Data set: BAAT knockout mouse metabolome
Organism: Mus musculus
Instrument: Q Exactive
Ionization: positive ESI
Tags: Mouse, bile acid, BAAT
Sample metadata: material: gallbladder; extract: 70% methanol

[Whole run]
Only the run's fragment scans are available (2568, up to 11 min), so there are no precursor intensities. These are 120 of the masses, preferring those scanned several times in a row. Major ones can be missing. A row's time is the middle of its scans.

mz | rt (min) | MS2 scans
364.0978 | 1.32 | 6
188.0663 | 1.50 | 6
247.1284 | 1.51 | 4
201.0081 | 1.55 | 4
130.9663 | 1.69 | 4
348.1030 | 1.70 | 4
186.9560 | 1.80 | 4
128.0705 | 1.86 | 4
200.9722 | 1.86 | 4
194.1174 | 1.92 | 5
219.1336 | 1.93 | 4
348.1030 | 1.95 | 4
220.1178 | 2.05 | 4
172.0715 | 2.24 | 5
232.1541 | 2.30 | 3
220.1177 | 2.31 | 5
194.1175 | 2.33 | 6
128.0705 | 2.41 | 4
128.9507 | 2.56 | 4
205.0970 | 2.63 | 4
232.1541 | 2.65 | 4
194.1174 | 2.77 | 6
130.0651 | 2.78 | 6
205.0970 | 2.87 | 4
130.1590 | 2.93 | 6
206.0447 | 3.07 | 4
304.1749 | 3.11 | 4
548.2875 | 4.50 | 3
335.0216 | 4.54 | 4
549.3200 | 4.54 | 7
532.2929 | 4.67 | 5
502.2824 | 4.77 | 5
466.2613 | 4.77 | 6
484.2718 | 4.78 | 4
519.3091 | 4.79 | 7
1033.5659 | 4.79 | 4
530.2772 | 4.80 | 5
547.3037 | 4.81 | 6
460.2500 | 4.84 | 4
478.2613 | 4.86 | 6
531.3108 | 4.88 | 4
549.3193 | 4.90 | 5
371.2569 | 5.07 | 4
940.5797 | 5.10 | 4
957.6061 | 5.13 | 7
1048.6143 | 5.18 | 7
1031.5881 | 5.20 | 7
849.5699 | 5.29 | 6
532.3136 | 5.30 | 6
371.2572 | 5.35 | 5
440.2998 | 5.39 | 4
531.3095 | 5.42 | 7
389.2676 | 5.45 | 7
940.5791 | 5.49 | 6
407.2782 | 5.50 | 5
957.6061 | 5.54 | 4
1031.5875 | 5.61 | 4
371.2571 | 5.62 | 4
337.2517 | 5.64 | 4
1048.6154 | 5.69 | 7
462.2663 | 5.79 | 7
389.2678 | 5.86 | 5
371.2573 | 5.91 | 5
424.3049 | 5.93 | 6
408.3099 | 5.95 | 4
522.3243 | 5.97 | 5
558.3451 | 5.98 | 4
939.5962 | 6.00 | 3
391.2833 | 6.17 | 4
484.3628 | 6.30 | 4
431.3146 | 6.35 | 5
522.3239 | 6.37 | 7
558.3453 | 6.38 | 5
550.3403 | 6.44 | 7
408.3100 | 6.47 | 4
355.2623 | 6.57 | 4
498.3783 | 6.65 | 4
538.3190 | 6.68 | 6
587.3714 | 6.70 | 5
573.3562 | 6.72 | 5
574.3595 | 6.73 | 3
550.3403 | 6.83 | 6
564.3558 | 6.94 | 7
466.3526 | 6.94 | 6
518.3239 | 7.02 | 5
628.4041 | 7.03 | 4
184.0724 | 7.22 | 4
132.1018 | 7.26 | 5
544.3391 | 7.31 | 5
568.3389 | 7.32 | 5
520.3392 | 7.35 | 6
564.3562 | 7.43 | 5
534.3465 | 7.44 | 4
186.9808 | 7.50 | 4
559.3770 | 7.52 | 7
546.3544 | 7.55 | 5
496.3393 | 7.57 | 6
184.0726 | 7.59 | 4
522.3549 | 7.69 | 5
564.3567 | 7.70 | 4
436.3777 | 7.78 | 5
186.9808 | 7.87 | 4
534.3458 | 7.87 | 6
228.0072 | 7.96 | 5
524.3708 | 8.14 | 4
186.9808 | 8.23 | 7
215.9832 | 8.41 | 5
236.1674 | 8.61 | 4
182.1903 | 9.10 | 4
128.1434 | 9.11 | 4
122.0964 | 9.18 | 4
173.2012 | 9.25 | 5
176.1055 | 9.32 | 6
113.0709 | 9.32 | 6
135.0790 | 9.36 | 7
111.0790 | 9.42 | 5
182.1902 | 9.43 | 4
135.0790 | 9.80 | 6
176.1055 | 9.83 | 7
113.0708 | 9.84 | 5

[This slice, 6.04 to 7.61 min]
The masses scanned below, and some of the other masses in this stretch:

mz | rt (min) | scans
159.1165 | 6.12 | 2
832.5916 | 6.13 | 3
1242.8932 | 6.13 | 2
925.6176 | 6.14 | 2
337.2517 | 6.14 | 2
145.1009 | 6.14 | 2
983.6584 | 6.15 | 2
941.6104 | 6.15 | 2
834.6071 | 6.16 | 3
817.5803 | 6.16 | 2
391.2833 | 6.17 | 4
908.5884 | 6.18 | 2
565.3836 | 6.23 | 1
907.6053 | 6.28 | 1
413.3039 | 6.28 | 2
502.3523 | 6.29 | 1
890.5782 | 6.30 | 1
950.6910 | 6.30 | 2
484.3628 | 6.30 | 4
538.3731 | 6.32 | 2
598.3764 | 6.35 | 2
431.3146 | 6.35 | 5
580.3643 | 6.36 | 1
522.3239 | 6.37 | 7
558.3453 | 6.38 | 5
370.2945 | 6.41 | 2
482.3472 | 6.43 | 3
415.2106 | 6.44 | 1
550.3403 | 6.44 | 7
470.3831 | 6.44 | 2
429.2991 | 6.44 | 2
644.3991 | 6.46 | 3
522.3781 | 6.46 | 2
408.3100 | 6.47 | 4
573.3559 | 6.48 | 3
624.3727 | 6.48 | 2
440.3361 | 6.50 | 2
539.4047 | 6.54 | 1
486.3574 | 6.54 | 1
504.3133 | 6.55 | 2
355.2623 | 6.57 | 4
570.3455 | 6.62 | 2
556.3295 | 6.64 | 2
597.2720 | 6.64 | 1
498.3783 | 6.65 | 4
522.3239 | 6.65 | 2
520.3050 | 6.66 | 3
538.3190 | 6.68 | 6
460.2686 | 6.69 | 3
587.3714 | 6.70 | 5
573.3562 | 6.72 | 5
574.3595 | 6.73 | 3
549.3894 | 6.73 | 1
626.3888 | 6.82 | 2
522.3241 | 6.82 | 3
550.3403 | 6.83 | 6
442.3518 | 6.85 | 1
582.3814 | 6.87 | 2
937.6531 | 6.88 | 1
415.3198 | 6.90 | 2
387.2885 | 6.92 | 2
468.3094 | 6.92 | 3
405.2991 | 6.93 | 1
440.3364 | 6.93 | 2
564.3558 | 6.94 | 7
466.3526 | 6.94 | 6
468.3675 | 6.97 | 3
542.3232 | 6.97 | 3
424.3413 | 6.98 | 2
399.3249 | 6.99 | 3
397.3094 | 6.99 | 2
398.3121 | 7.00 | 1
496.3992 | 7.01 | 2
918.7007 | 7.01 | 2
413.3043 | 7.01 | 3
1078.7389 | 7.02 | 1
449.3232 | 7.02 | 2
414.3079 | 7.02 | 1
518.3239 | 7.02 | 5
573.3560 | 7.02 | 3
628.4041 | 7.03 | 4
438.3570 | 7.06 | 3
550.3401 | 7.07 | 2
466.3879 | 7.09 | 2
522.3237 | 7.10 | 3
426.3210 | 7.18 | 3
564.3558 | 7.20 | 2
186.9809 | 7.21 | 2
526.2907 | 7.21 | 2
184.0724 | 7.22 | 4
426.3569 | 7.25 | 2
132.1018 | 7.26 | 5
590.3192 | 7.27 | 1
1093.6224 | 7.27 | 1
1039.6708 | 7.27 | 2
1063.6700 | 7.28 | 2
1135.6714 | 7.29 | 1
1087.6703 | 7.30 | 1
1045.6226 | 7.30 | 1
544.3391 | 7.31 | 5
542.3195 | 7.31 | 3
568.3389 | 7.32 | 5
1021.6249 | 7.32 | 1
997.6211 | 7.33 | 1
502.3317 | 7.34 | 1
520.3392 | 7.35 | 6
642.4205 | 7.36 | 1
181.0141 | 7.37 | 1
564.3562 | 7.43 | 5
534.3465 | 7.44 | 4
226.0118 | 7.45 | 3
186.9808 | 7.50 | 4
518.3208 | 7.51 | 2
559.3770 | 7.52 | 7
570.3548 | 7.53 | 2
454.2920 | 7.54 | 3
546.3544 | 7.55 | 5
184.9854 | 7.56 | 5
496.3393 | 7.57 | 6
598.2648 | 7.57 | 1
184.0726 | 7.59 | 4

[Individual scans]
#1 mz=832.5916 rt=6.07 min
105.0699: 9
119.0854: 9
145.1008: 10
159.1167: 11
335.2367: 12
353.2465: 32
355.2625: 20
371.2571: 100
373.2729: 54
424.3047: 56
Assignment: Tentative composition C48H82NO10+. Confidence 0.69.
Assigned peaks:
- 424.3047 C24H42NO5+
- 373.2729 C24H37O3+
- 371.2571 C24H35O3+
- 355.2625 C24H35O2+
- 353.2465 C24H33O2+
- 335.2367 C24H31O+
- 159.1167 C12H15+
- 145.1008 C11H13+
- 119.0854 C9H11+
- 105.0699 C8H9+

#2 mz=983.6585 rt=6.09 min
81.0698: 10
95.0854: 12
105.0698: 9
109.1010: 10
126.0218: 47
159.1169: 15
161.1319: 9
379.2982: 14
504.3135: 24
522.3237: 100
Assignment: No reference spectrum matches. No formula scored well. Fragments with one fitting formula: 161.1319 C12H17+, 159.1169 C12H15+, 109.1010 C8H13+, 105.0698 C8H9+, 95.0854 C7H11+, 81.0698 C6H9+.

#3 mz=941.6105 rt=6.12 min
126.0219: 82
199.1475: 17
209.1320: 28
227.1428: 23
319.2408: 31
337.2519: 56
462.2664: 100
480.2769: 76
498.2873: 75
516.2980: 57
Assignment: Tentative composition C54H89N2O7S2+. Another ion of the same compound would help confirm this. Confidence 0.65.
Assigned peaks:
- 462.2664 C26H40NO4S+
- 227.1428 C16H19O+
- 199.1475 C15H19+
- 126.0219 C2H8NO3S+

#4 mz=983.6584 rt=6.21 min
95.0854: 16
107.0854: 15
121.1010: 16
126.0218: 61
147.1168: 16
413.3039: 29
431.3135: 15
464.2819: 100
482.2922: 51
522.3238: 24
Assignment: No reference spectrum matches. No formula scored well. Fragments with one fitting formula: 147.1168 C11H15+, 121.1010 C9H13+, 107.0854 C8H11+, 95.0854 C7H11+.

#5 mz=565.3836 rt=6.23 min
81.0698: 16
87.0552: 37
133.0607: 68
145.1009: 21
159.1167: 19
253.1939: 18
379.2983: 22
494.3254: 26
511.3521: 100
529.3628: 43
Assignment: Level 3: related to the [M+H]+ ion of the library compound, CC(CCCNC(CC(N)=O)C(=O)O)C1CCC2C3C(O)CC4CC(O)CCC4(C)C3CC(O)C12C, with +C3H4O (+56.0262 Da). Ion C31H53N2O7+, neutral C31H52N2O7. The link is tentative.
Assigned peaks:
- 529.3628 C31H49N2O5+ (loss of 2 H2O)
- 511.3521 C31H47N2O4+ (loss of 3 H2O)
- 253.1939 C19H25+
- 159.1167 C12H15+
- 145.1009 C11H13+
- 133.0607 C4H9N2O3+
- 81.0698 C6H9+

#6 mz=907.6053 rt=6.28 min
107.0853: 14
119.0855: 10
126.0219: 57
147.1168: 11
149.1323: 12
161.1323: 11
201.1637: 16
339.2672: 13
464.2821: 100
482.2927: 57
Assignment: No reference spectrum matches. No formula scored well. Fragments with one fitting formula: 161.1323 C12H17+, 149.1323 C11H17+, 147.1168 C11H15+, 119.0855 C9H11+, 107.0853 C8H11+.

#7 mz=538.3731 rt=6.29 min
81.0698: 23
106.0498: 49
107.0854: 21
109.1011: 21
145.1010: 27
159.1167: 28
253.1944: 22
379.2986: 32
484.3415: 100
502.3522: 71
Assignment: C30H52NO7+; most likely C30H51NO7 as [M+H]+. No structure assigned. Confidence 0.98. Class: Steroids and steroid derivatives.
Structure candidates for C30H51NO7 [M+H]+, most likely first:
- CC(CCCC(C)C1CCC2C3C(O)CC4CC(O)CCC4(C)C3CC(O)C12C)C(=O)NC(CO)C(=O)O (in silico), p=0.15
- not listed, p=0.85
Assigned peaks:
- 502.3522 C30H48NO5+ (loss of 2 H2O)
- 484.3415 C30H46NO4+ (loss of 3 H2O)
- 379.2986 C27H39O+
- 253.1944 C19H25+
- 159.1167 C12H15+
- 145.1010 C11H13+
- 109.1011 C8H13+
- 107.0854 C8H11+
- 106.0498 C3H8NO3+
- 81.0698 C6H9+

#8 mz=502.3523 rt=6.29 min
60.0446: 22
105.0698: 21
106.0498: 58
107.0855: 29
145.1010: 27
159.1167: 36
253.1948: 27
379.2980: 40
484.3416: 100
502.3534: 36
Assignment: Appears at about the same time as scan 7, and the two masses fit one molecule, C30H51NO7, as [M+H]+ there and [M+H-2H2O]+ here. So this ion is probably C30H48NO5+.
Assigned peaks:
- 502.3534 C30H48NO5+ precursor
- 484.3416 C30H46NO4+ (loss of H2O)
- 379.2980 C27H39O+
- 253.1948 C19H25+
- 159.1167 C12H15+
- 145.1010 C11H13+
- 107.0855 C8H11+
- 106.0498 C3H8NO3+
- 105.0698 C8H9+
- 60.0446 C2H6NO+

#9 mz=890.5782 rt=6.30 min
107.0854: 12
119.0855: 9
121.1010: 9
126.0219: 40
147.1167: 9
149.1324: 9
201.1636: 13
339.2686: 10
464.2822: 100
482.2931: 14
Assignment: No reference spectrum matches. No formula scored well. Fragments with one fitting formula: 149.1324 C11H17+, 147.1167 C11H15+, 121.1010 C9H13+, 119.0855 C9H11+, 107.0854 C8H11+.

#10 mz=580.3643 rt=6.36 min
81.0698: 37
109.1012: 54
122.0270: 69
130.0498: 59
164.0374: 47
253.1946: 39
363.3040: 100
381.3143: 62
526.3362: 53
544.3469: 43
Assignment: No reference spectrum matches. Ranked ion formulas (unconfirmed): C32H54NO6S+ 0.11. Fragments with one fitting formula: 130.0498 C5H8NO3+, 109.1012 C8H13+, 81.0698 C6H9+.

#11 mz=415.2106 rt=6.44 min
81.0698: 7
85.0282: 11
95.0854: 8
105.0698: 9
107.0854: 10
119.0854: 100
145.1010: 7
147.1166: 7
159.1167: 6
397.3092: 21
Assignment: Tentative composition C24H31O6+. Confidence 0.84.
Assigned peaks:
- 159.1167 C12H15+
- 147.1166 C11H15+
- 145.1010 C11H13+
- 119.0854 C9H11+
- 107.0854 C8H11+
- 105.0698 C8H9+
- 95.0854 C7H11+
- 85.0282 C4H5O2+
- 81.0698 C6H9+

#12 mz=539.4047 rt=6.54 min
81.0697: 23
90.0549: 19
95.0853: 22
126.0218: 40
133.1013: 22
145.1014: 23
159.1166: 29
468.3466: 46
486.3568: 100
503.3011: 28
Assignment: C30H55N2O6+; most likely C30H51NO6 as [M+NH4]+. No structure assigned. Confidence 0.96. Class: Steroids and steroid derivatives.
Assigned peaks:
- 486.3568 C30H48NO4+ (loss of 2 H2O + NH3)
- 468.3466 C30H46NO3+
- 159.1166 C12H15+
- 145.1014 C11H13+
- 95.0853 C7H11+
- 90.0549 C3H8NO2+
- 81.0697 C6H9+

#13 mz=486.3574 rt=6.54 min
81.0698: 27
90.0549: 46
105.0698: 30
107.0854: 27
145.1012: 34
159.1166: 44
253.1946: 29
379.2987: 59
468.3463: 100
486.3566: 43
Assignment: Comes out with scan 12, and the two masses fit one molecule, C30H51NO6, as [M+NH4]+ there and [M+H-2H2O]+ here. So this ion is probably C30H48NO4+.
Assigned peaks:
- 486.3566 C30H48NO4+ precursor
- 379.2987 C27H39O+
- 253.1946 C19H25+
- 159.1166 C12H15+
- 145.1012 C11H13+
- 107.0854 C8H11+
- 105.0698 C8H9+
- 90.0549 C3H8NO2+
- 81.0698 C6H9+

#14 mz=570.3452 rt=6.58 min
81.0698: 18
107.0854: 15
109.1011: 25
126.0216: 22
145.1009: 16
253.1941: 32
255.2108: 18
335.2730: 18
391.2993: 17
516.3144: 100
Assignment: C30H52NO7S+; most likely C30H51NO7S as [M+H]+. No structure assigned. Confidence 0.83. Class: Steroids and steroid derivatives.
Assigned peaks:
- 516.3144 C30H46NO4S+ (loss of 3 H2O)
- 391.2993 C28H39O+
- 255.2108 C19H27+
- 253.1941 C19H25+
- 145.1009 C11H13+
- 126.0216 C2H8NO3S+
- 109.1011 C8H13+
- 107.0854 C8H11+
- 81.0698 C6H9+

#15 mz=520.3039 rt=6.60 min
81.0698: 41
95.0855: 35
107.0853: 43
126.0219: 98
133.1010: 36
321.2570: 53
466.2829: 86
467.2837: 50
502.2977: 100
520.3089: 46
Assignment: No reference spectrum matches. No formula scored well. Fragments with one fitting formula: 107.0853 C8H11+, 95.0855 C7H11+, 81.0698 C6H9+.

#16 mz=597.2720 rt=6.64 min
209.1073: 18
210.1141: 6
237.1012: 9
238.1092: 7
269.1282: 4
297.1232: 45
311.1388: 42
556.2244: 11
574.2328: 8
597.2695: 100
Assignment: Tentative composition C34H37N4O6+. A better scan would help confirm this. Confidence 0.72.
Assigned peaks:
- 597.2695 C34H37N4O6+ precursor
- 311.1388 C18H19N2O3+
- 297.1232 C17H17N2O3+
- 269.1282 C16H17N2O2+
- 238.1092 C15H14N2O+•
- 237.1012 C15H13N2O+
- 210.1141 C14H14N2+•
- 209.1073 C14H13N2+

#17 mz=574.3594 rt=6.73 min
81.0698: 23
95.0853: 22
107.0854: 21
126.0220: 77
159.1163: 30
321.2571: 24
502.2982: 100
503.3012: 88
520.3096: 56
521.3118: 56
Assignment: C29H53N2O7S+; most likely C29H49NO7S as [M+NH4]+. No structure assigned. Confidence 0.85. Class: Steroids and steroid derivatives. The selected precursor is its M+1 isotope peak.

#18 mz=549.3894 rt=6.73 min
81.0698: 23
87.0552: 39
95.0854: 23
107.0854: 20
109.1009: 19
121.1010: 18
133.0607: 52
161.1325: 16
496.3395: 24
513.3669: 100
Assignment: C31H53N2O6+; most likely C31H52N2O6 as [M+H]+. No structure assigned. Confidence 0.94.
Structure candidates for C31H52N2O6 [M+H]+, most likely first:
- CCC1C(O)C2C3CCC(C(C)CC(C)C(=O)NC(CC(N)=O)C(=O)O)C3(C)CCC2C2(C)CCC(O)CC12 (in silico), p=0.07
- CC(CCCC(C)C1CCC2C3CCC4CC(O)CCC4(C)C3CC(O)C12C)C(=O)NC(CC(N)=O)C(=O)O (in silico), p=0.04
- not listed, p=0.89
Assigned peaks:
- 513.3669 C31H49N2O4+ (loss of 2 H2O)
- 496.3395 C31H46NO4+ (loss of 2 H2O + NH3)
- 161.1325 C12H17+
- 133.0607 C4H9N2O3+
- 121.1010 C9H13+
- 109.1009 C8H13+
- 107.0854 C8H11+
- 95.0854 C7H11+
- 87.0552 C3H7N2O+
- 81.0698 C6H9+

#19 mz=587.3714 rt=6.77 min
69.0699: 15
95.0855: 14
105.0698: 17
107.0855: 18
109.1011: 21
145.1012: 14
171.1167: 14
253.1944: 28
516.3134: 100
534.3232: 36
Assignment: Comes out with scan 14, and together they fit one molecule, C30H51NO7S, as [M+H]+ there and [M+NH4]+ here. That would make the ion C30H55N2O7S+.
Assigned peaks:
- 534.3232 C30H48NO5S+ (loss of 2 H2O + NH3)
- 516.3134 C30H46NO4S+
- 253.1944 C19H25+
- 171.1167 C13H15+
- 145.1012 C11H13+
- 109.1011 C8H13+
- 107.0855 C8H11+
- 105.0698 C8H9+
- 95.0855 C7H11+
- 69.0699 C5H9+

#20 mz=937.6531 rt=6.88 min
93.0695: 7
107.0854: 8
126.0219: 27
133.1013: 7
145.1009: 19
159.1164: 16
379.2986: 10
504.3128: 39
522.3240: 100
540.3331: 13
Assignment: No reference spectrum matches. No formula scored well. Fragments with one fitting formula: 159.1164 C12H15+, 145.1009 C11H13+, 107.0854 C8H11+, 93.0695 C7H9+.

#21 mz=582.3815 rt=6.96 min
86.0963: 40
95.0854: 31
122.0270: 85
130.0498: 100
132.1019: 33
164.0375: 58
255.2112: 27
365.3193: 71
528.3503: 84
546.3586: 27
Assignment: C32H56NO6S+; most likely C32H55NO6S as [M+H]+. No structure assigned. A better scan would help confirm this. Confidence 0.82.
Assigned peaks:
- 546.3586 C32H52NO4S+ (loss of 2 H2O)
- 528.3503 C32H50NO3S+ (loss of 3 H2O)
- 365.3193 C27H41+
- 255.2112 C19H27+
- 164.0375 C5H10NO3S+
- 132.1019 C6H14NO2+
- 130.0498 C5H8NO3+
- 122.0270 C3H8NO2S+
- 95.0854 C7H11+
- 86.0963 C5H12N+

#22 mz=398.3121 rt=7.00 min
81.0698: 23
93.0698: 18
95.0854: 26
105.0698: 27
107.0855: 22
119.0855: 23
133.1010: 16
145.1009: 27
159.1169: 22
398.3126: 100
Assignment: Tentative composition C27H41O2+. The selected precursor is its M+1 isotope peak. Confidence 0.66.

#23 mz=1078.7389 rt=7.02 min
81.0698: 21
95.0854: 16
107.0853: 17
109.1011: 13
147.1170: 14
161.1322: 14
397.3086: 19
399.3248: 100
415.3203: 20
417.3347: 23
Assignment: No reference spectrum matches. No formula scored well. Fragments with one fitting formula: 161.1322 C12H17+, 147.1170 C11H15+, 109.1011 C8H13+, 107.0853 C8H11+, 95.0854 C7H11+, 81.0698 C6H9+.

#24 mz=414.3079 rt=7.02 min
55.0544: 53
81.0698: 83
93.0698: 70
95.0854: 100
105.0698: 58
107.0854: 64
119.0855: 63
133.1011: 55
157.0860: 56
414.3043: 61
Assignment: The ion is C27H41O3+. The selected precursor is its M+1 isotope peak. Confidence 0.95.

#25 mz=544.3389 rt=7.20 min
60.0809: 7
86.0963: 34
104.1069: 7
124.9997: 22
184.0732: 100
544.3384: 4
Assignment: lysophosphatidylcholine; LPC 20:4; C28H50NO7P; [M+H]+.
Assigned peaks:
- 544.3384 C28H51NO7P+ precursor
- 184.0732 C5H15NO4P+
- 124.9997 C2H6O4P+
- 104.1069 C5H14NO+
- 86.0963 C5H12N+
- 60.0809 C3H10N+

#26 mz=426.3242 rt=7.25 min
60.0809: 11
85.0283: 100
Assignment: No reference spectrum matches. No formula scored well. Fragments with one fitting formula: 85.0283 C4H5O2+, 60.0809 C3H10N+. Possible markers: 85.0283 (the acylcarnitine marker).

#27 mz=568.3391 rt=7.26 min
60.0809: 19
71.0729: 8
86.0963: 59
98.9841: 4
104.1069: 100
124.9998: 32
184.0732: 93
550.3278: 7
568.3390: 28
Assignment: Level 3: LPC 22:6 | C30H50NO7P | [M+H]+.
Assigned peaks:
- 568.3390 C30H51NO7P+ precursor
- 550.3278 C30H49NO6P+ (loss of H2O)
- 184.0732 C5H15NO4P+
- 124.9998 C2H6O4P+
- 104.1069 C5H14NO+
- 98.9841 H4O4P+
- 86.0963 C5H12N+
- 60.0809 C3H10N+

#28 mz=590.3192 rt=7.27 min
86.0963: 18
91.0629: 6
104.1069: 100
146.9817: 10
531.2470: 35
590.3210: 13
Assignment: Elutes with scan 27, and the two masses fit one molecule, C30H50NO7P, as [M+H]+ there and [M+Na]+ here. Tentatively the lipid LPC 22:6 (C30H50NO7P, [M+Na]+). Confidence 0.69.
Assigned peaks:
- 590.3210 C30H50NNaO7P+ precursor
- 531.2470 C27H41NaO7P+ (loss of C3H9N)
- 146.9817 C2H5NaO4P+
- 104.1069 C5H14NO+
- 86.0963 C5H12N+

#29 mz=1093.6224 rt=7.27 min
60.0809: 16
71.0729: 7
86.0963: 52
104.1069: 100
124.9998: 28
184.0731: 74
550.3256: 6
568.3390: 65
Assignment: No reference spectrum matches. No formula scored well. Fragments with one fitting formula: 104.1069 C5H14NO+, 86.0963 C5H12N+, 60.0809 C3H10N+. Possible markers: 104.1069 (choline).

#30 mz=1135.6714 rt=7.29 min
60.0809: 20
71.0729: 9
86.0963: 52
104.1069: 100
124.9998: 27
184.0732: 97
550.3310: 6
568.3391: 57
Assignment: Comes out with scan 27, and the two masses fit one molecule, C30H50NO7P, as [M+H]+ there and [2M+H]+ here. The ion is then C60H101N2O14P2+.
Assigned peaks:
- 184.0732 C5H15NO4P+
- 124.9998 C2H6O4P+
- 104.1069 C5H14NO+
- 86.0963 C5H12N+
- 60.0809 C3H10N+

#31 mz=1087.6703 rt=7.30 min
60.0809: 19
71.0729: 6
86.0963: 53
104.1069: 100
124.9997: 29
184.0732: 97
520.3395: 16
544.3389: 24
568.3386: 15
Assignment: Appears at about the same time as scan 25, and together they fit one molecule, C28H50NO7P, as [M+H]+ there and [2M+H]+ here. That would make the ion C56H101N2O14P2+.
Assigned peaks:
- 184.0732 C5H15NO4P+
- 124.9997 C2H6O4P+
- 104.1069 C5H14NO+
- 86.0963 C5H12N+
- 60.0809 C3H10N+

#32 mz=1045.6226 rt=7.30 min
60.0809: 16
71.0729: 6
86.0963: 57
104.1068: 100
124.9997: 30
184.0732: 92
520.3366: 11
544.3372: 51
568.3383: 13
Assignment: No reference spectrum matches. No formula scored well. Fragments with one fitting formula: 104.1068 C5H14NO+, 86.0963 C5H12N+, 60.0809 C3H10N+. Possible markers: 104.1068 (choline).

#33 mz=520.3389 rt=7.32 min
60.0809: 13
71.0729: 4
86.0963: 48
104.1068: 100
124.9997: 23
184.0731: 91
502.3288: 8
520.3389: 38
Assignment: Level 3: LPC 18:2 | C26H50NO7P | [M+H]+. The chain is known only by its carbons and double bonds.
Assigned peaks:
- 520.3389 C26H51NO7P+ precursor
- 502.3288 C26H49NO6P+ (loss of H2O)
- 184.0731 C5H15NO4P+
- 124.9997 C2H6O4P+
- 104.1068 C5H14NO+
- 86.0963 C5H12N+
- 60.0809 C3H10N+

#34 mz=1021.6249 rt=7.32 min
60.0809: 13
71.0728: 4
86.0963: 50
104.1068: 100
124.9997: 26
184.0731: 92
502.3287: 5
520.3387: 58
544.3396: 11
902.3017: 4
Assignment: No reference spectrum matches. No formula scored well. Fragments with one fitting formula: 104.1068 C5H14NO+, 86.0963 C5H12N+, 60.0809 C3H10N+. Possible markers: 104.1068 (choline).

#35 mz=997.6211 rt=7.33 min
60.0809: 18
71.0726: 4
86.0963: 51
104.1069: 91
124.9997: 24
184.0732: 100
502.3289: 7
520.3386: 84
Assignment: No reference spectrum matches. No formula scored well. Fragments with one fitting formula: 104.1069 C5H14NO+, 86.0963 C5H12N+, 60.0809 C3H10N+. Possible markers: 104.1069 (choline).

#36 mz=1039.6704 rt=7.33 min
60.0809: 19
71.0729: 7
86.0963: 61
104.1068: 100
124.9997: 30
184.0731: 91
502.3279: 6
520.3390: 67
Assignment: Appears at about the same time as scan 33, and the two masses fit one molecule, C26H50NO7P, as [M+H]+ there and [2M+H]+ here. So this ion is probably C52H101N2O14P2+.
Assigned peaks:
- 502.3279 C26H49NO6P+
- 184.0731 C5H15NO4P+
- 124.9997 C2H6O4P+
- 104.1068 C5H14NO+
- 86.0963 C5H12N+
- 60.0809 C3H10N+

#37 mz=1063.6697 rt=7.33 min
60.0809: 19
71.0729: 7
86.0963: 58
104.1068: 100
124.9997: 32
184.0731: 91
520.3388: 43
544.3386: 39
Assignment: Tentatively the lipid LPC 19:3 (C27H50NO7P, [2M+H]+). Another ion of the same compound would help confirm this. Confidence 0.64.
Assigned peaks:
- 184.0731 C5H15NO4P+
- 124.9997 C2H6O4P+
- 104.1068 C5H14NO+
- 86.0963 C5H12N+
- 60.0809 C3H10N+

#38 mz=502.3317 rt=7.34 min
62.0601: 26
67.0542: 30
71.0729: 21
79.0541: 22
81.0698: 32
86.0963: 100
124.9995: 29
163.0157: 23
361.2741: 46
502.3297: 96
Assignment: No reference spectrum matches. No formula scored well. Fragments with one fitting formula: 86.0963 C5H12N+, 81.0698 C6H9+, 79.0541 C6H7+, 67.0542 C5H7+, 62.0601 C2H8NO+.

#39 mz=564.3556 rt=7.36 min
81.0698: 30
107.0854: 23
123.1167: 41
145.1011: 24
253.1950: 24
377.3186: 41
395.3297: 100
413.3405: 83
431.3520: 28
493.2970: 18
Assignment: C28H54NO8S+; most likely C28H50O8S as [M+NH4]+. No structure assigned. Confidence 0.85. Class: Steroids and steroid derivatives.
Structure candidates for C28H50O8S [M+NH4]+, most likely first:
- CC(CCC(C)(O)C(C)(C)OS(=O)(=O)O)C1CCC2C3C(O)CC4CC(O)CCC4(C)C3CC(O)C12C (in silico), p=0.13
- not listed, p=0.87
Assigned peaks:
- 493.2970 C28H45O5S+
- 253.1950 C19H25+
- 145.1011 C11H13+
- 123.1167 C9H15+
- 107.0854 C8H11+
- 81.0698 C6H9+

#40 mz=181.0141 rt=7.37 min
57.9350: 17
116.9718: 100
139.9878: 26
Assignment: Reads as inorganic or metal-containing ion. Confidence 0.80.

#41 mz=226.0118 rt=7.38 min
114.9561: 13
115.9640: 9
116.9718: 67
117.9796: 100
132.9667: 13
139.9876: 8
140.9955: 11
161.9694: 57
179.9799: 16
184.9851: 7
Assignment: Reads as inorganic or metal-containing ion. Confidence 0.80.

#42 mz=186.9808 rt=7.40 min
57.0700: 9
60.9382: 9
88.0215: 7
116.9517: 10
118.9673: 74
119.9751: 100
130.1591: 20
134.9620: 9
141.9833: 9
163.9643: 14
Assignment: Reads as inorganic or metal-containing ion. Confidence 0.80.

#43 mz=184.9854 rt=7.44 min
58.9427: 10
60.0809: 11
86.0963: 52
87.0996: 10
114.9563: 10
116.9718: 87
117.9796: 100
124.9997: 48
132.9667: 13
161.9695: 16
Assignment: Reads as inorganic or metal-containing ion. Confidence 0.80.

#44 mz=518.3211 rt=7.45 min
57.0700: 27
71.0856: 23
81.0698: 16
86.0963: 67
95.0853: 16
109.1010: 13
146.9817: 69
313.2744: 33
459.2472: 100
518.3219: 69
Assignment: Likely the lipid LPC 16:0 (C24H50NO7P, [M+Na]+). Confidence 0.72.
Assigned peaks:
- 518.3219 C24H50NNaO7P+ precursor
- 459.2472 C21H41NaO7P+ (loss of C3H9N)
- 313.2744 C19H37O3+
- 146.9817 C2H5NaO4P+
- 109.1010 C8H13+
- 95.0853 C7H11+
- 86.0963 C5H12N+
- 81.0698 C6H9+
- 71.0856 C5H11+
- 57.0700 C4H9+

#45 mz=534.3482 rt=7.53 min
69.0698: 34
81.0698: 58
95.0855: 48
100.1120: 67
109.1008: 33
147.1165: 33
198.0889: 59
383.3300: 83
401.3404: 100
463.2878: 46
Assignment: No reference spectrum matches. No formula scored well. Fragments with one fitting formula: 147.1165 C11H15+, 109.1008 C8H13+, 100.1120 C6H14N+, 95.0855 C7H11+, 81.0698 C6H9+, 69.0698 C5H9+.

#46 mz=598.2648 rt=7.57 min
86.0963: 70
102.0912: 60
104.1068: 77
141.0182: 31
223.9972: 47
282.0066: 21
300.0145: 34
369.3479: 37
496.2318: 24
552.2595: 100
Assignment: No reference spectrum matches. Ranked ion formulas (unconfirmed): C27H45NNaO10S+ 0.38. Neutral losses: CH2O2 to 552.2595. Fragments with one fitting formula: 141.0182 C6H5O4+, 104.1068 C5H14NO+, 102.0912 C5H12NO+, 86.0963 C5H12N+. Possible markers: 104.1068 (choline).

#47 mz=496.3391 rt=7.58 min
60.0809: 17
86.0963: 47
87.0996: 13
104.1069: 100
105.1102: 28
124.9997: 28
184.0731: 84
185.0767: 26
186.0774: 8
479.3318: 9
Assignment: Elutes with scan 44, and the two masses fit one molecule, C24H50NO7P, as [M+Na]+ there and [M+H]+ here. Level 3: LPC 16:0 | C24H50NO7P | [M+H]+.
Assigned peaks:
- 184.0731 C5H15NO4P+
- 124.9997 C2H6O4P+
- 104.1069 C5H14NO+
- 86.0963 C5H12N+
- 60.0809 C3H10N+

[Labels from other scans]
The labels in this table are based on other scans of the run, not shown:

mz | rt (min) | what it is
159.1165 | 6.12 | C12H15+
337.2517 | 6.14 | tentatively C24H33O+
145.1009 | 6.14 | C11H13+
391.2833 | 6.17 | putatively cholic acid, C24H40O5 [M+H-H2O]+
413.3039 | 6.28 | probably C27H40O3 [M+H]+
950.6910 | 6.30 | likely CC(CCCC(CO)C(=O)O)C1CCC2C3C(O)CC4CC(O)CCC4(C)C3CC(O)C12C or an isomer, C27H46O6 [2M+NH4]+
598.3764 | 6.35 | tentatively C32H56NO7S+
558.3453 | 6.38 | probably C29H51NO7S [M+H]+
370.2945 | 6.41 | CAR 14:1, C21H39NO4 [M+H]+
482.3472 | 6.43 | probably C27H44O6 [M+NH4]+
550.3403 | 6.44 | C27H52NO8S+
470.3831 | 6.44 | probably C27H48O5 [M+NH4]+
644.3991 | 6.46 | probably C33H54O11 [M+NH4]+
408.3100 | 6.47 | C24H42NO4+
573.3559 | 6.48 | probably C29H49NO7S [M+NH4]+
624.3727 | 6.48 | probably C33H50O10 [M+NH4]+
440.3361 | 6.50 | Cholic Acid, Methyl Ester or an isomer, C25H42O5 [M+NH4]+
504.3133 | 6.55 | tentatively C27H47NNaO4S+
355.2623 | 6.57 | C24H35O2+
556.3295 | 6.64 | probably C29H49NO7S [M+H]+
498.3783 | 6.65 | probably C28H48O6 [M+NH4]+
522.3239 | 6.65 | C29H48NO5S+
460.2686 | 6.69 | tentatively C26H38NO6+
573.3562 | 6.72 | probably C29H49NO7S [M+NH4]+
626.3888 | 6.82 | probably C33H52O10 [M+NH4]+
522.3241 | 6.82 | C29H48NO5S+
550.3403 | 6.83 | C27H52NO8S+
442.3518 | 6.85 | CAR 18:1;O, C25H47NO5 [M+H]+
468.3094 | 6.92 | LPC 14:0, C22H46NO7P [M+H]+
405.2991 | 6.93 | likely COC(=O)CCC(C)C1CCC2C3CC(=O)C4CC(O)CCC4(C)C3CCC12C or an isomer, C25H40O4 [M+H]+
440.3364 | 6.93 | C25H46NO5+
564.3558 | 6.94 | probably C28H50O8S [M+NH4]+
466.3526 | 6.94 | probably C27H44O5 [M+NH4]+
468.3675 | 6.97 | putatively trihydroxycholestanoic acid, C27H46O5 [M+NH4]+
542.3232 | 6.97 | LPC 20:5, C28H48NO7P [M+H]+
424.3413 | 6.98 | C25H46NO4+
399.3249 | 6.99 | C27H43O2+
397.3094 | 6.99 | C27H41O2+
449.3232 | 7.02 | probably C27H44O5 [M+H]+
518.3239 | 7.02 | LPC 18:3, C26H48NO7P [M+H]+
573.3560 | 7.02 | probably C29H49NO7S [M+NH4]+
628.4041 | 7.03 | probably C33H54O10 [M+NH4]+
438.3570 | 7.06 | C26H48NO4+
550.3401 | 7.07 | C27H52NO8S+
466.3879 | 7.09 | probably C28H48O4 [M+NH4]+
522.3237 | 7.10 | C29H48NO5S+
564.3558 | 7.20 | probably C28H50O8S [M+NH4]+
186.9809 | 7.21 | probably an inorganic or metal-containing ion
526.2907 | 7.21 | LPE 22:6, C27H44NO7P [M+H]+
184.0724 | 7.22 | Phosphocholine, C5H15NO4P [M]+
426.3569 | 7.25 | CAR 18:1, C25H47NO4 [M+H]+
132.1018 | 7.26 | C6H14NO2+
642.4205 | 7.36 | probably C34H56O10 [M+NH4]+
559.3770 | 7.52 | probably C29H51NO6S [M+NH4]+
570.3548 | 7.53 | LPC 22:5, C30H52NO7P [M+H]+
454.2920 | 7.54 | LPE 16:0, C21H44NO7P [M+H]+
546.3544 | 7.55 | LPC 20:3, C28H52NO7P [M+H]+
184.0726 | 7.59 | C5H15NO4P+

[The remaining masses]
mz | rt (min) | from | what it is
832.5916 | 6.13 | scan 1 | tentatively C48H82NO10+
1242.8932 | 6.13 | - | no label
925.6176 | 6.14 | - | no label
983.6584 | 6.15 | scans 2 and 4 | no label
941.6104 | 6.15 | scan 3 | tentatively C54H89N2O7S2+
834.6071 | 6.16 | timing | probably [2M+NH4]+ of the molecule that gives 391.2833 (putatively cholic acid)
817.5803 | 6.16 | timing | probably [2M+H]+ of the molecule that gives 391.2833 (putatively cholic acid)
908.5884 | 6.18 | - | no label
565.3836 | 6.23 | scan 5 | probably C31H52N2O7 [M+H]+
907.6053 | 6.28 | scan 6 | no label
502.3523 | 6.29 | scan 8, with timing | probably [M+H-2H2O]+ of the molecule that gives 538.3731 (C30H51NO7)
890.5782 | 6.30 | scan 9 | no label
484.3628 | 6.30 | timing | probably [M+NH4]+ of the molecule that gives 950.6910 (C27H46O6)
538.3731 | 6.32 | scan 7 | probably C30H51NO7 [M+H]+
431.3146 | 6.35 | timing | probably [M+H-2H2O]+ of the molecule that gives 950.6910 (C27H46O6)
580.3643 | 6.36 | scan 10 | no label
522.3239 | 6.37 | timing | probably [M+H-2H2O]+ of the molecule that gives 558.3453 (C29H51NO7S)
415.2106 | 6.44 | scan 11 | tentatively C24H31O6+
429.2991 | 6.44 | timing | probably [M+H-2H2O]+ of the molecule that gives 482.3472 (C27H44O6)
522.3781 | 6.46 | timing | probably [M+H]+ of the molecule that gives 539.4047 (C30H51NO6)
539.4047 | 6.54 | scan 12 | probably C30H51NO6 [M+NH4]+
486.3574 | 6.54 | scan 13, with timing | probably [M+H-2H2O]+ of the molecule that gives 539.4047 (C30H51NO6)
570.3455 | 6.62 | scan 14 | probably C30H51NO7S [M+H]+
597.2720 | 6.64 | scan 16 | tentatively C34H37N4O6+
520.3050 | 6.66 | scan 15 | no label
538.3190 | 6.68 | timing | probably [M+H-H2O]+ of the molecule that gives 556.3295 (C29H49NO7S)
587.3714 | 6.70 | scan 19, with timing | probably [M+NH4]+ of the molecule that gives 570.3455 (C30H51NO7S)
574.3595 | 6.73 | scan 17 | perhaps an isotope peak of C29H53N2O7S+
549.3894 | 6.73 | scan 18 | probably C31H52N2O6 [M+H]+
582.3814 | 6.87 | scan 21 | probably C32H55NO6S [M+H]+
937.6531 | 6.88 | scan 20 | no label
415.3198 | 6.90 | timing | probably [M+H-2H2O]+ of the molecule that gives 468.3675 (putatively trihydroxycholestanoic acid)
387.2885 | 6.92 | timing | probably [M+H-H2O]+ of the molecule that gives 405.2991 (C25H40O4)
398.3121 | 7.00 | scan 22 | perhaps an isotope peak of C27H41O2+
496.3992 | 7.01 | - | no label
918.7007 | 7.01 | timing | probably [2M+NH4]+ of the molecule that gives 468.3675 (putatively trihydroxycholestanoic acid)
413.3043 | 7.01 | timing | probably [M+H-2H2O]+ of the molecule that gives 466.3526 (C27H44O5)
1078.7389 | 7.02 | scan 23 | no label
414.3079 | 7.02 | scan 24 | perhaps an isotope peak of C27H41O3+
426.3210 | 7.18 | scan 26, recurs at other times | no label (perhaps background, or a peak's tail)
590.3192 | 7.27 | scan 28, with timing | probably [M+Na]+ of the molecule that gives 568.3389 (LPC 22:6)
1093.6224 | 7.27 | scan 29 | no label
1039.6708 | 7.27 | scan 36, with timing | probably [2M+H]+ of the molecule that gives 520.3392 (LPC 18:2)
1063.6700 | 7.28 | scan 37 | tentatively LPC 19:3, C27H50NO7P [2M+H]+
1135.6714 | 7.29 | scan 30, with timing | probably [2M+H]+ of the molecule that gives 568.3389 (LPC 22:6)
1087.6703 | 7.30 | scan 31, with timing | probably [2M+H]+ of the molecule that gives 544.3391 (LPC 20:4)
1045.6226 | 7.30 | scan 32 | no label
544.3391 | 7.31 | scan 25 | LPC 20:4, C28H50NO7P [M+H]+
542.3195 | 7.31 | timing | probably [M+Na]+ of the molecule that gives 520.3392 (LPC 18:2)
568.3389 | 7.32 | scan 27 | LPC 22:6, C30H50NO7P [M+H]+
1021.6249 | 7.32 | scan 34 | no label
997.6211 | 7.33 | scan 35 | no label
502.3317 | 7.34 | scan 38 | no label
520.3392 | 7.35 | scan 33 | LPC 18:2, C26H50NO7P [M+H]+
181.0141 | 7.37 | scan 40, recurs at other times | probably an inorganic or metal-containing ion (perhaps background, or a peak's tail)
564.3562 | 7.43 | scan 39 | probably C28H50O8S [M+NH4]+
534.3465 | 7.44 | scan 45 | no label
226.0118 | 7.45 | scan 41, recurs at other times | probably an inorganic or metal-containing ion (perhaps background, or a peak's tail)
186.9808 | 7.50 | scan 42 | probably an inorganic or metal-containing ion
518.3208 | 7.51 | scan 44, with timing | probably [M+Na]+ of the molecule that gives 496.3393 (LPC 16:0)
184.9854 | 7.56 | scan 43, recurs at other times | probably an inorganic or metal-containing ion (perhaps background, or a peak's tail)
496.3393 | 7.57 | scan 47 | LPC 16:0, C24H50NO7P [M+H]+
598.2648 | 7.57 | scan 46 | no label

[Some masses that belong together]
- At 6.17 min, 3 masses probably come from one molecule, putatively cholic acid (C24H40O5): 391.2833 [M+H-H2O]+, 817.5803 [2M+H]+ and 834.6071 [2M+NH4]+.
- At 6.30 min, 3 masses probably come from one molecule, likely CC(CCCC(CO)C(=O)O)C1CCC2C3C(O)CC4CC(O)CCC4(C)C3CC(O)C12C or an isomer (C27H46O6): 950.6910 [2M+NH4]+, 484.3628 [M+NH4]+ and 431.3146 [M+H-2H2O]+.
- At 6.32 min, 2 masses probably come from one molecule, C30H51NO7: 538.3731 [M+H]+ and 502.3523 [M+H-2H2O]+.
- At 6.38 min, 2 masses probably come from one molecule, C29H51NO7S: 558.3453 [M+H]+ and 522.3239 [M+H-2H2O]+.
- At 6.43 min, 2 masses probably come from one molecule, C27H44O6: 482.3472 [M+NH4]+ and 429.2991 [M+H-2H2O]+.
- At 6.54 min, 3 masses probably come from one molecule, C30H51NO6: 539.4047 [M+NH4]+, 522.3781 [M+H]+ and 486.3574 [M+H-2H2O]+.
- At 6.62 min, 2 masses probably come from one molecule, C30H51NO7S: 570.3455 [M+H]+ and 587.3714 [M+NH4]+.
- At 6.64 min, 2 masses probably come from one molecule, C29H49NO7S: 556.3295 [M+H]+ and 538.3190 [M+H-H2O]+.
- At 6.93 min, 2 masses probably come from one molecule, likely COC(=O)CCC(C)C1CCC2C3CC(=O)C4CC(O)CCC4(C)C3CCC12C or an isomer (C25H40O4): 405.2991 [M+H]+ and 387.2885 [M+H-H2O]+.
- At 6.94 min, 2 masses probably come from one molecule, C27H44O5: 466.3526 [M+NH4]+ and 413.3043 [M+H-2H2O]+.
- At 6.97 min, 3 masses probably come from one molecule, putatively trihydroxycholestanoic acid (C27H46O5): 468.3675 [M+NH4]+, 415.3198 [M+H-2H2O]+ and 918.7007 [2M+NH4]+.
- At 7.31 min, 2 masses probably come from one molecule, LPC 20:4 (C28H50NO7P): 544.3391 [M+H]+ and 1087.6703 [2M+H]+.
- At 7.32 min, 3 masses probably come from one molecule, LPC 22:6 (C30H50NO7P): 568.3389 [M+H]+, 590.3192 [M+Na]+ and 1135.6714 [2M+H]+.
- At 7.35 min, 3 masses probably come from one molecule, LPC 18:2 (C26H50NO7P): 520.3392 [M+H]+, 542.3195 [M+Na]+ and 1039.6708 [2M+H]+.
- At 7.57 min, 2 masses probably come from one molecule, LPC 16:0 (C24H50NO7P): 496.3393 [M+H]+ and 518.3208 [M+Na]+.